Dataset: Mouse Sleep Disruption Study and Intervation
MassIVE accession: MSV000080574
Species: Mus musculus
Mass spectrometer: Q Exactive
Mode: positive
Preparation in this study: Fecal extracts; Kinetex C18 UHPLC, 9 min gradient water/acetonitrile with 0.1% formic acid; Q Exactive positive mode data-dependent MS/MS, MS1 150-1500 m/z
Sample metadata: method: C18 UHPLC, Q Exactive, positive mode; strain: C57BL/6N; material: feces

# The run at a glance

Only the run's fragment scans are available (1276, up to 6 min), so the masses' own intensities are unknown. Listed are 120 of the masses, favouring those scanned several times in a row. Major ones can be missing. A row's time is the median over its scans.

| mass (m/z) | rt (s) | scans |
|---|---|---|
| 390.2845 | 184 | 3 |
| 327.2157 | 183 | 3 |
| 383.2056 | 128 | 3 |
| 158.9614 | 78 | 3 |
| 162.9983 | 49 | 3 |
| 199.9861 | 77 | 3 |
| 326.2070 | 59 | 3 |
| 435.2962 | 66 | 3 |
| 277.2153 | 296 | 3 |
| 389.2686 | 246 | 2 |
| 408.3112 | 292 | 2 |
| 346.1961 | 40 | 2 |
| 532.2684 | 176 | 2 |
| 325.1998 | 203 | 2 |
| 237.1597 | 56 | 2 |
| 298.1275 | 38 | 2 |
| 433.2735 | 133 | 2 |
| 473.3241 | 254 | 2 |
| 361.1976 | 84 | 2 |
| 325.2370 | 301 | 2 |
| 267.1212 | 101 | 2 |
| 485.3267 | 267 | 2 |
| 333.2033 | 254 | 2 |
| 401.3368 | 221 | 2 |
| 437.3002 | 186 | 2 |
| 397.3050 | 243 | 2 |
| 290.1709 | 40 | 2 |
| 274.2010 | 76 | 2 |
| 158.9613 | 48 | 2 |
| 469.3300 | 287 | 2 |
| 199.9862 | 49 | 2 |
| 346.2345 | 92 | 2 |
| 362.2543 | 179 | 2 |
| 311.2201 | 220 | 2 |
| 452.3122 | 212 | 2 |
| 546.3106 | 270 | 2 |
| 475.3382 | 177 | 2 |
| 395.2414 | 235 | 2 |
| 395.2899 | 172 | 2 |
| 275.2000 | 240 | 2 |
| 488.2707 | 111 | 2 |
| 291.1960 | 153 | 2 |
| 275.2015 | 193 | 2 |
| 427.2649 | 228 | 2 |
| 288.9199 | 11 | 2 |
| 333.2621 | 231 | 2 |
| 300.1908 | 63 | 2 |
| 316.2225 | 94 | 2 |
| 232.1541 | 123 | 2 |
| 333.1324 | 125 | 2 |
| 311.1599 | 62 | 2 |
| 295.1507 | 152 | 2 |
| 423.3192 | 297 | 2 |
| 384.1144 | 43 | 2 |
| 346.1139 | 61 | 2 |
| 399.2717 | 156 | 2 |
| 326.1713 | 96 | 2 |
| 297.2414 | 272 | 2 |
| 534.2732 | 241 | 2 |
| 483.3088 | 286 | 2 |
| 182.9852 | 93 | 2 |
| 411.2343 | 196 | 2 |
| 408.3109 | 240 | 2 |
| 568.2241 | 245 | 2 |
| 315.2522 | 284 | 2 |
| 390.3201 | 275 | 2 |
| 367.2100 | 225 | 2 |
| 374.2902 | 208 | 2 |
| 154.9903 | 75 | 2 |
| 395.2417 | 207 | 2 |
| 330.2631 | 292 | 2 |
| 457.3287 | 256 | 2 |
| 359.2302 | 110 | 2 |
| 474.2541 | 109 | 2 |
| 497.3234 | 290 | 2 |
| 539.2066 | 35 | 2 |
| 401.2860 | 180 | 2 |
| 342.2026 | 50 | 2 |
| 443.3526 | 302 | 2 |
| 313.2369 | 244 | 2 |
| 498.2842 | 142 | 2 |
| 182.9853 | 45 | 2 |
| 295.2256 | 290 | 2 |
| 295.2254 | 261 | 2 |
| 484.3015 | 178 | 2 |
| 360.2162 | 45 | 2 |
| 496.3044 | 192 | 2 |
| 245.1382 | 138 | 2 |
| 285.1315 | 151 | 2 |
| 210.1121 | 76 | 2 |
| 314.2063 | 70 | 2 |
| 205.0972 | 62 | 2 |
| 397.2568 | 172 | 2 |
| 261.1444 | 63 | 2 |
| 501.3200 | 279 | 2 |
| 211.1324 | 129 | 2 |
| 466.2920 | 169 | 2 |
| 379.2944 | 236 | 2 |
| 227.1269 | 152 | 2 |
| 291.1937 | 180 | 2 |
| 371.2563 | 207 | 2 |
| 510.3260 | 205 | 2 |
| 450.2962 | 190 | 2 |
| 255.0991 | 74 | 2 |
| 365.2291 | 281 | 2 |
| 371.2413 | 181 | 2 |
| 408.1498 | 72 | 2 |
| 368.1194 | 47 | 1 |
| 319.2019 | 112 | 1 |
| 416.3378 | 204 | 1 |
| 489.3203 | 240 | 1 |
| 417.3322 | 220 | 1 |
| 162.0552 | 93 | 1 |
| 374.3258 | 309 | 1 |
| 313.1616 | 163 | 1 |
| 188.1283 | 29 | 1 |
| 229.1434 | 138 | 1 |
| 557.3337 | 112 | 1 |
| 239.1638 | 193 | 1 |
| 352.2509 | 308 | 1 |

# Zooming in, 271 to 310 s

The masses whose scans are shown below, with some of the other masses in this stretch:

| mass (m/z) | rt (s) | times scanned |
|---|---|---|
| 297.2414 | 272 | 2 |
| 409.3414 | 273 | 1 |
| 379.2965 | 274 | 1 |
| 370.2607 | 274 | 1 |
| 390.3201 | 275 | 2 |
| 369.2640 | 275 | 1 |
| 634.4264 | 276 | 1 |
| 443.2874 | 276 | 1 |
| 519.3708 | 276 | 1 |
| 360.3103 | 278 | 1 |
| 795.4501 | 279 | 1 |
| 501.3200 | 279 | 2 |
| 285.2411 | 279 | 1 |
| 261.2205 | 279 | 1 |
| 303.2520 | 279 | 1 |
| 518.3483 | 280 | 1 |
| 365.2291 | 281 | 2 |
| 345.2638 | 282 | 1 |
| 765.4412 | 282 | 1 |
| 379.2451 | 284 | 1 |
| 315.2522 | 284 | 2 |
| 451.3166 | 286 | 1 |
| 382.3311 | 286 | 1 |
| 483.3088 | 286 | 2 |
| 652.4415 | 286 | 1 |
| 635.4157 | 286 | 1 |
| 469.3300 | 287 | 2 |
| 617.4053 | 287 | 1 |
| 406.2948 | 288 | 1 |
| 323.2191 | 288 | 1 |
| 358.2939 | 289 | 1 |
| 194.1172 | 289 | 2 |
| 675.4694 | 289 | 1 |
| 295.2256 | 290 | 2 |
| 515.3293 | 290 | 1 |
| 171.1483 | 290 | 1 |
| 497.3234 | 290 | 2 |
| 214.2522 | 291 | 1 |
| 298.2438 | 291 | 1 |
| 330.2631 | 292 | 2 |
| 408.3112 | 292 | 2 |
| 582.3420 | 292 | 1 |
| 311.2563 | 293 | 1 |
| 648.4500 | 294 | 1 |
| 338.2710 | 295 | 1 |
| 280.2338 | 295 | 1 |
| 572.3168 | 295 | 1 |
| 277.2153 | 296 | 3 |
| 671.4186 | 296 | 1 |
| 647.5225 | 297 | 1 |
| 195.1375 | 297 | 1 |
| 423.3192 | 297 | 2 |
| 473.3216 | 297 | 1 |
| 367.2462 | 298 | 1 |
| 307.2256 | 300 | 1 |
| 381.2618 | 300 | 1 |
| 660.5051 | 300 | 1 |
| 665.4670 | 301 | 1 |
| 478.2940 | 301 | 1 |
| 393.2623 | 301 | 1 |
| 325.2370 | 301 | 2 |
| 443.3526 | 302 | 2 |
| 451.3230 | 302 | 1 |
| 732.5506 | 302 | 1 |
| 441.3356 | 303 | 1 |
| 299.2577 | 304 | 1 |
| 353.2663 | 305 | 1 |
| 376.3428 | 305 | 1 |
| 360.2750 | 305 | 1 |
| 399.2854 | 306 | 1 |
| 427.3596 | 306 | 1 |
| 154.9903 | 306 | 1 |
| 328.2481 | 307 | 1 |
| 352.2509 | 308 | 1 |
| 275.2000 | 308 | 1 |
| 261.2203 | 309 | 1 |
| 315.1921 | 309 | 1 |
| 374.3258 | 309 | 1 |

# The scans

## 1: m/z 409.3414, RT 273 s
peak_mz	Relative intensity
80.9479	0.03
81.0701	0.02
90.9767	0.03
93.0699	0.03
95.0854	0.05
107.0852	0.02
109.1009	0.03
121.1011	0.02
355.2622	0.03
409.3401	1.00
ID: C22H46N2NaO3+; most likely C22H46N2O3 as [M+Na]+. No structure assigned. This ion alone may not settle the call. Confidence 0.91.

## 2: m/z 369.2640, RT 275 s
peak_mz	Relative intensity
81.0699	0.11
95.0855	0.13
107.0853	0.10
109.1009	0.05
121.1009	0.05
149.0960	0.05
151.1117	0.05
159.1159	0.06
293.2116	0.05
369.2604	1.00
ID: Ion formula probably C21H37O5+. Confidence 0.53.

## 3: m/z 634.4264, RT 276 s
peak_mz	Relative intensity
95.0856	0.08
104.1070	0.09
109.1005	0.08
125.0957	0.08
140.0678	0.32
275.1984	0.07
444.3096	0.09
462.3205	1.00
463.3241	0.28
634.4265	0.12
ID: Ion formula probably C36H60NO8+. This ion alone may not settle the call. Confidence 0.54.

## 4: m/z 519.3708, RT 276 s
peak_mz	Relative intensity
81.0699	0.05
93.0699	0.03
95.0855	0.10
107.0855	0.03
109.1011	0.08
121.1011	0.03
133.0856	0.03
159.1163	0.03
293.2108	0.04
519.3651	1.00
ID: Ion formula probably C31H51O6+. This scan alone may not settle the call. Confidence 0.72.

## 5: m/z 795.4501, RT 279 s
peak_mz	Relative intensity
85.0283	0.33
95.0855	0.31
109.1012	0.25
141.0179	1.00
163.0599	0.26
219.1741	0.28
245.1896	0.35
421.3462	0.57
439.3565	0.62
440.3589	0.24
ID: Fragments: 439.3565 C30H47O2+, 163.0599 C6H11O5+, 141.0179 C6H5O4+, 109.1012 C8H13+, 95.0855 C7H11+, 85.0283 C4H5O2+. Level 3: C42H66O14 | [M+H]+ | Olean-12-en-28-oic acid, 3-[(3-O-beta-D-glucopyranosyl-beta-D-glucopyranuronosyl)oxy]-, (3beta)- or isomer | CC1(C)CCC2(C(=O)O)CCC3(C)C(=CCC4C5(C)CCC(OC6OC(C(=O)O)C(O)C(OC7OC(CO)C(O)C(O)C7O)C6O)C(C)(C)C5CCC43C)C2C1 Alternative with the same formula: Wedelin (CC1(C)CCC2(C(=O)OC3OC(CO)C(O)C(O)C3O)CCC3(C)C(=CCC4C5(C)CCC(OC6OC(C(=O)O)C(O)C(O)C6O)C(C)(C)C5CCC43C)C2C1). Belongs to Lipids and lipid-like molecules > Prenol lipids.

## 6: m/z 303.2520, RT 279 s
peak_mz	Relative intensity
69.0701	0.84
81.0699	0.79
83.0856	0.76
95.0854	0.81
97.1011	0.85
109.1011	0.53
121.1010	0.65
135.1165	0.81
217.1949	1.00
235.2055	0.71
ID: Assigned ions: 217.1949 C16H25+, 97.1011 C7H13+, 69.0701 C5H9+. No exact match. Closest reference: Nephrosteranic acid, CCCCCCCCCCCC1OC(=O)C(C)C1C(=O)O ([M+H]+ 299.2217), shifted by +4.0313 (+H4). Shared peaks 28, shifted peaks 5. So [M+H]+ of C17H34O4. Treat the relationship as a lead only.

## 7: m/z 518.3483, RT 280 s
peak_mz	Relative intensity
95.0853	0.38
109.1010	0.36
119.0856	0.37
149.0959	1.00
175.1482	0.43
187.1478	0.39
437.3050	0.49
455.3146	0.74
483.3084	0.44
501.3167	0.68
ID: Composition C30H48NO6+; not identified further. Confidence 0.99.

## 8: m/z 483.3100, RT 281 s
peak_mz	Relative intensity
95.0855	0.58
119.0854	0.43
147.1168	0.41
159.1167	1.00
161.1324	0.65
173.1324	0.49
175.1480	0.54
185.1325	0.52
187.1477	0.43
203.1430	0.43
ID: Fragment formulas: 175.1480 C13H19+, 161.1324 C12H17+, 159.1167 C12H15+, 95.0855 C7H11+. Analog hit: a known compound | C#CCOC(=O)C1(C)CCC2(C)CCC3(C)C(=C2C1)CC(=O)C1C2(C)CCC(OC(C)=O)C(C)(C)C2CCC13C | [M+H]+ | delta -68.0626 | -C5H8. 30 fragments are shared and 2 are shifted. That gives C30H42O5 ([M+H]+). The link is tentative.

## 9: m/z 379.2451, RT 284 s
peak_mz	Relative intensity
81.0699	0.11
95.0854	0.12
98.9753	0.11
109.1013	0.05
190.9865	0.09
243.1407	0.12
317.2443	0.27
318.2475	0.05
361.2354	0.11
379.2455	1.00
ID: Ion formula probably C22H35O5+. This scan alone may not settle the call.

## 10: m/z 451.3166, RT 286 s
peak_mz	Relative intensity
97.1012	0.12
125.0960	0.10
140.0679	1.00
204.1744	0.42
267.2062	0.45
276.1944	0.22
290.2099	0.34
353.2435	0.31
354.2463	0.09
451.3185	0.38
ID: Ion formula probably C30H43O3+. This scan alone may not settle the call. Much of the strong signal is not assigned to this ion.

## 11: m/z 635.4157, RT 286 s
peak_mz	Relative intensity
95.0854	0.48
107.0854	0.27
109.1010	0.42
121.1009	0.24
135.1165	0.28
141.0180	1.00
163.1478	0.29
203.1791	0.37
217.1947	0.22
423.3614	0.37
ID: Fragment formulas: 423.3614 C30H47O+, 141.0180 C6H5O4+, 109.1010 C8H13+, 95.0854 C7H11+. C36H59O9+; most likely C36H58O9 as [M+H]+. No structure assigned. Confidence 0.89.
Candidates for C36H58O9 [M+H]+, with the chance of each:
soyasapogenol B 3-O-beta-glucuronide, CC1(C)CC(O)C2(C)CCC3(C)C(=CCC4C5(C)CCC(OC6OC(C(=O)O)C(O)C(O)C6O)C(C)(CO)C5CCC43C)C2C1, p=0.17
not listed, p=0.83

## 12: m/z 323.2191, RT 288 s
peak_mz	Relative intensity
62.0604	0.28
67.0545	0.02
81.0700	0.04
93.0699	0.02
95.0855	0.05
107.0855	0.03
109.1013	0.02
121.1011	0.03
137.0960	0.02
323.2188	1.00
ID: Ion formula probably C19H31O4+. This scan alone may not settle the call.

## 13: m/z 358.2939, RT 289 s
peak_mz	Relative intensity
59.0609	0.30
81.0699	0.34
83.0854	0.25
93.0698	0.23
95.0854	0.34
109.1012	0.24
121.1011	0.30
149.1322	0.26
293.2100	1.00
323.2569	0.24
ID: Ion formula probably C20H40NO4+. Confidence 0.50.

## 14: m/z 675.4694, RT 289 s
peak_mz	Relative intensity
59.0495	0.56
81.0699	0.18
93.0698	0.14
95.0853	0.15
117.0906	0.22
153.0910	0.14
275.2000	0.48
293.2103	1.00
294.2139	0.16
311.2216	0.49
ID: Small ions: 93.0698 C7H9+, 81.0699 C6H9+, 59.0495 C3H7O+.

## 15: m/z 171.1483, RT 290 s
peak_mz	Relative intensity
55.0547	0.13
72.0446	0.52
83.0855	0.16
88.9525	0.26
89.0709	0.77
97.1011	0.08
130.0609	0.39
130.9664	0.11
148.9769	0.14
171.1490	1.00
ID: Peaks explained: 97.1011 C7H13+, 89.0709 C3H9N2O+, 83.0855 C6H11+, 72.0446 C3H6NO+, 55.0547 C4H7+. [M+H]+ of C9H18N2O, probably 3-Cyclohexyl-1,1-dimethylurea, CN(C)C(=O)NC1CCCCC1. Confidence 0.73.
Candidates for C9H18N2O [M+H]+, with the chance of each:
3-Cyclohexyl-1,1-dimethylurea, CN(C)C(=O)NC1CCCCC1, p=0.73
not listed, p=0.27

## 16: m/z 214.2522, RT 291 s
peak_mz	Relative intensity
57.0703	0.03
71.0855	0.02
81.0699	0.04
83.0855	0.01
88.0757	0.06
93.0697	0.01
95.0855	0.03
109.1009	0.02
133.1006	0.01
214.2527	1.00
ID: Assigned product ions: 83.0855 C6H11+, 71.0855 C5H11+, 57.0703 C4H9+. Composition C14H32N+; not identified further.

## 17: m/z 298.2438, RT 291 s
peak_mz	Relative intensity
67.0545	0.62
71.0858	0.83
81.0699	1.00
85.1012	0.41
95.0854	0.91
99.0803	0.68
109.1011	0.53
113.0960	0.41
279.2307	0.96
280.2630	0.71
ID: Ion formula probably C18H33O3+. The selected precursor is its M+1 isotope peak. Confidence 0.75.

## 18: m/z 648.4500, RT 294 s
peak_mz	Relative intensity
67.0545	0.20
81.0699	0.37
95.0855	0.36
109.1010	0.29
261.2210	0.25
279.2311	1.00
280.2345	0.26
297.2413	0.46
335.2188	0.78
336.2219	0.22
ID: Small ions: 109.1010 C8H13+, 95.0855 C7H11+, 81.0699 C6H9+, 67.0545 C5H7+.

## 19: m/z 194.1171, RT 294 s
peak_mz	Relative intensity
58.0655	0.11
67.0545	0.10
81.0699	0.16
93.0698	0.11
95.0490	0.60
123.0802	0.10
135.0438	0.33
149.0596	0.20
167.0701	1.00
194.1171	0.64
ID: Composition C11H16NO2+; not identified further. Confidence 0.97.

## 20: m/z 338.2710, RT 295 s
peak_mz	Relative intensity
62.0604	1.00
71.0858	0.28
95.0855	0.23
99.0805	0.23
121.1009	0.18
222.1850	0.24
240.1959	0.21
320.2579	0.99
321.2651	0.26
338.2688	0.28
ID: Probably NAE 18:3;O, C20H35NO3, as [M+H]+. Confidence 0.80.

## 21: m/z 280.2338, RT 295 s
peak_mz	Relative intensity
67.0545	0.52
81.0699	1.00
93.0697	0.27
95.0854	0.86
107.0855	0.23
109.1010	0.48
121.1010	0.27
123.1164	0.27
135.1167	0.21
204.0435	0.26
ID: Ion formula probably C18H31O2+. The selected precursor is its M+1 isotope peak. Confidence 0.58.

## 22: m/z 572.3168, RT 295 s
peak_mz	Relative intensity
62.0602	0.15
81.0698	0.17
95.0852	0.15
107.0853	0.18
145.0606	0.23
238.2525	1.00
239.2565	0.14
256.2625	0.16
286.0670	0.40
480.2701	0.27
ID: Small ions: 81.0698 C6H9+, 62.0602 C2H8NO+.

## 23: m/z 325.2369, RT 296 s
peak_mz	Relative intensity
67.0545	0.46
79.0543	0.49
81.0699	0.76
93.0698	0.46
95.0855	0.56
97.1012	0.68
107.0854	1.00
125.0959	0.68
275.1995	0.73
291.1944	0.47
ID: C19H33O4+; most likely C19H32O4 as [M+H]+. No structure assigned. Confidence 0.80.

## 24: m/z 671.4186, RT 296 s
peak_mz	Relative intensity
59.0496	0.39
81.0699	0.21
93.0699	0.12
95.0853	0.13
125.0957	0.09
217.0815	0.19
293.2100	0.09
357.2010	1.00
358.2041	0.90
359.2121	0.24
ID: Ion formula probably C37H60NaO9+. This ion alone may not settle the call. Confidence 0.69.

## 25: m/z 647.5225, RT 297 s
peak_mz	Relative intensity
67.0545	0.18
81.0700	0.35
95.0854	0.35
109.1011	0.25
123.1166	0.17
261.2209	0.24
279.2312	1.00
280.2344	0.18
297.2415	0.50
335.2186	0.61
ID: Ion formula probably C38H72NaO6+. This ion alone may not settle the call. Confidence 0.70.

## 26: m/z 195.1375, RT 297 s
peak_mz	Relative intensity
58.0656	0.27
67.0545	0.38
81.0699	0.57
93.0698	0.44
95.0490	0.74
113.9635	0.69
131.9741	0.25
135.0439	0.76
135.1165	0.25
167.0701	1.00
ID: Assigned ions: 95.0490 C6H7O+, 93.0698 C7H9+, 81.0699 C6H9+. Composition C12H19O2+; not identified further. Confidence 1.00.

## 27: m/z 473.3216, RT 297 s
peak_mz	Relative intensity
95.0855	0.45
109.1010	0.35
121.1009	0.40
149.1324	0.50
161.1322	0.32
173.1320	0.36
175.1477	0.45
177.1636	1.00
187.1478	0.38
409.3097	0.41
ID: C29H45O5+; most likely C29H44O5 as [M+H]+. No structure assigned. This scan alone may not settle the call. Confidence 0.90.

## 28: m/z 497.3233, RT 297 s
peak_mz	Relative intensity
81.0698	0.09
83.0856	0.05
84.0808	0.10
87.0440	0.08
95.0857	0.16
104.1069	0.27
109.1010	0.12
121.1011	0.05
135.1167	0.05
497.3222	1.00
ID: Small ions: 109.1010 C8H13+, 104.1069 C5H14NO+, 95.0857 C7H11+, 84.0808 C5H10N+, 81.0698 C6H9+.

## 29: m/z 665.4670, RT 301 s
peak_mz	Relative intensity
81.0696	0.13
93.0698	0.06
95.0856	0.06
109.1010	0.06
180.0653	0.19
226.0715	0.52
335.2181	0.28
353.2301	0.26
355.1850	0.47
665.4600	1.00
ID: Small ions: 109.1010 C8H13+, 95.0856 C7H11+, 93.0698 C7H9+.

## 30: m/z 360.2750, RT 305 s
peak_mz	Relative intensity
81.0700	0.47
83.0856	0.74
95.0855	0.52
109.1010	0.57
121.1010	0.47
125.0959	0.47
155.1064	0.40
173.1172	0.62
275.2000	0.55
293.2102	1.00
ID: Tentatively the lipid FA 18:2;O3 methyl ester (C19H34O5, [M+NH4]+). Confidence 0.52.

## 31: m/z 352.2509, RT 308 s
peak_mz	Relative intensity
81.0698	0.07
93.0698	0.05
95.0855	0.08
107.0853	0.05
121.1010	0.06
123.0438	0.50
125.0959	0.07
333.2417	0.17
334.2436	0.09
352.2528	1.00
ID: Ion formula probably C20H34NO4+. This scan alone may not settle the call. Confidence 0.85.

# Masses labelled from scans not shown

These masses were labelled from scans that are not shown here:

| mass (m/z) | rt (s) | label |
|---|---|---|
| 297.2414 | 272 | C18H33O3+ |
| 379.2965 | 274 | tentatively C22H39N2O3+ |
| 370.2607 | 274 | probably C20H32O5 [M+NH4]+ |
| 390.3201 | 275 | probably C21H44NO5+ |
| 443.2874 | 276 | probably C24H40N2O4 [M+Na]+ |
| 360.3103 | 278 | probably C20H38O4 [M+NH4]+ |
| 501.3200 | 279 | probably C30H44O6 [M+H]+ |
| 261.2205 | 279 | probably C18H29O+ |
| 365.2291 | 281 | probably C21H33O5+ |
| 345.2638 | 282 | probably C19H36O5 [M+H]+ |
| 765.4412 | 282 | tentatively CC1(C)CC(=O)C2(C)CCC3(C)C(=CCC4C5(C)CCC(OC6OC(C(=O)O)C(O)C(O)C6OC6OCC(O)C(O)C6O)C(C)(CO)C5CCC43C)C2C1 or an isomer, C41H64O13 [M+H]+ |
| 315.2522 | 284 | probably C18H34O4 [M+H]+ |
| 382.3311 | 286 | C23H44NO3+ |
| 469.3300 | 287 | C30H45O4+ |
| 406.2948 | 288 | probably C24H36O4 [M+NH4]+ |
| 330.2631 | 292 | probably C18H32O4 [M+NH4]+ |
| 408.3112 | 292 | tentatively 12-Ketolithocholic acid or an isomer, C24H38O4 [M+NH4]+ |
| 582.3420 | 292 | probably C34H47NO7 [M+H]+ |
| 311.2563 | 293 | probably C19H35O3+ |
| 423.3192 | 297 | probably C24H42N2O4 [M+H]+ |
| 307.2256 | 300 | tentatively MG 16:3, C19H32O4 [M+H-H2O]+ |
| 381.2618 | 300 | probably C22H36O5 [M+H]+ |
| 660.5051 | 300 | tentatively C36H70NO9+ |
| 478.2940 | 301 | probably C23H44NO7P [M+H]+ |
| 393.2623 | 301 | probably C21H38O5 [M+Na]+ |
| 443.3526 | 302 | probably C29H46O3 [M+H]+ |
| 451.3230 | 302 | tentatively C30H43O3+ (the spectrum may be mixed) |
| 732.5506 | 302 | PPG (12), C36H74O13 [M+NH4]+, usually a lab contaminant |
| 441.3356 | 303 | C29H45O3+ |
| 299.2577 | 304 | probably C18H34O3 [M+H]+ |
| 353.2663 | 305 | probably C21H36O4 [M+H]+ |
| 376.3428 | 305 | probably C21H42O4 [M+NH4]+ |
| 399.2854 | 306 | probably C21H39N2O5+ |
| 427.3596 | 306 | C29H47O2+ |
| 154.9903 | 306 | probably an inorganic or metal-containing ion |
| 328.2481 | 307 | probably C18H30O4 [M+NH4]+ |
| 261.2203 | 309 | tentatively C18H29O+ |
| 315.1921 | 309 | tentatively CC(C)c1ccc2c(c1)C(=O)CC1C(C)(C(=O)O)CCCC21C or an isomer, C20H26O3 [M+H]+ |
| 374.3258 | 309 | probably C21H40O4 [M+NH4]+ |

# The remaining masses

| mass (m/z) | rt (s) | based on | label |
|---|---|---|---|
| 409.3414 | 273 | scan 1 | probably C22H46N2O3 [M+Na]+ |
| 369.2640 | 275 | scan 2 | tentatively C21H37O5+ |
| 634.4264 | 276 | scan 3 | tentatively C36H60NO8+ |
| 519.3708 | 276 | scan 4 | tentatively C31H51O6+ |
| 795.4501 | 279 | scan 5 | tentatively Olean-12-en-28-oic acid, 3-[(3-O-beta-D-glucopyranosyl-beta-D-glucopyranuronosyl)oxy]-, (3beta)- or an isomer, C42H66O14 [M+H]+ |
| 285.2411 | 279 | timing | probably [M+H-H2O]+ of the molecule that gives 303.2520 (C17H34O4) |
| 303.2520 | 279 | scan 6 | probably C17H34O4 [M+H]+ |
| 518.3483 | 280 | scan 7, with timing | probably [M+NH4]+ of the molecule that gives 501.3200 (C30H44O6) |
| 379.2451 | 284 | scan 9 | tentatively C22H35O5+ |
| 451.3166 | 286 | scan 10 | tentatively C30H43O3+ (the spectrum may be mixed) |
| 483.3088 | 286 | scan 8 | probably C30H42O5 [M+H]+ |
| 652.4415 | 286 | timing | probably [M+NH4]+ of the molecule that gives 635.4157 (C36H58O9) |
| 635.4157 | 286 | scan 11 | probably C36H58O9 [M+H]+ |
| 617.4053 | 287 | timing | probably [M+H-H2O]+ of the molecule that gives 635.4157 (C36H58O9) |
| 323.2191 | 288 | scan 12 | tentatively C19H31O4+ |
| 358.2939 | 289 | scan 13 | tentatively C20H40NO4+ |
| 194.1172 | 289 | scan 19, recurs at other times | C11H16NO2+ (perhaps background, or a peak's tail) |
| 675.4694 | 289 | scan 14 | not assigned |
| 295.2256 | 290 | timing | probably [M+H-H2O]+ of the molecule that gives 330.2631 (C18H32O4) |
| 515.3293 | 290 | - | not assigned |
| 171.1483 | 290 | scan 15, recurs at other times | likely 3-Cyclohexyl-1,1-dimethylurea, C9H18N2O [M+H]+ (perhaps background, or a peak's tail) |
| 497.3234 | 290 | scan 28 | not assigned |
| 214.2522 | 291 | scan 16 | probably C14H32N+ |
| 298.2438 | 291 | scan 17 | perhaps an isotope peak of C18H33O3+ |
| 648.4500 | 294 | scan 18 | not assigned |
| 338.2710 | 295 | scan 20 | likely NAE 18:3;O, C20H35NO3 [M+H]+ |
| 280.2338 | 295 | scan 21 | perhaps an isotope peak of C18H31O2+ |
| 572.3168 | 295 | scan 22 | not assigned |
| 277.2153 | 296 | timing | probably [M+H-2H2O]+ of the molecule that gives 330.2631 (C18H32O4) |
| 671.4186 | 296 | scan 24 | tentatively C37H60NaO9+ |
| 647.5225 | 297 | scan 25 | tentatively C38H72NaO6+ |
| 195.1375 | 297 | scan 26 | C12H19O2+ |
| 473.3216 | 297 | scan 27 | probably C29H44O5 [M+H]+ |
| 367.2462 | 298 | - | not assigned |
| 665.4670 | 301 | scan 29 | not assigned |
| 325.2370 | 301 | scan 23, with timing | probably [M+H-H2O]+ of the molecule that gives 360.2750 (tentatively FA 18:2;O3 methyl ester) |
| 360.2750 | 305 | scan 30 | tentatively FA 18:2;O3 methyl ester, C19H34O5 [M+NH4]+ |
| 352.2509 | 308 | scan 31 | tentatively C20H34NO4+ |
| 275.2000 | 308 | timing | probably [M+H-2H2O]+ of the molecule that gives 328.2481 (C18H30O4) |

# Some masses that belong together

- At 279 s, 2 masses probably come from one molecule, C30H44O6: 501.3200 [M+H]+ and 518.3483 [M+NH4]+.
- At 279 s, 2 masses probably come from one molecule, C17H34O4: 303.2520 [M+H]+ and 285.2411 [M+H-H2O]+.
- At 286 s, 3 masses probably come from one molecule, C36H58O9: 635.4157 [M+H]+, 652.4415 [M+NH4]+ and 617.4053 [M+H-H2O]+.
- At 292 s, 3 masses probably come from one molecule, C18H32O4: 330.2631 [M+NH4]+, 295.2256 [M+H-H2O]+ and 277.2153 [M+H-2H2O]+.
- At 305 s, 2 masses probably come from one molecule, tentatively FA 18:2;O3 methyl ester (C19H34O5): 360.2750 [M+NH4]+ and 325.2370 [M+H-H2O]+.
- At 307 s, 2 masses probably come from one molecule, C18H30O4: 328.2481 [M+NH4]+ and 275.2000 [M+H-2H2O]+.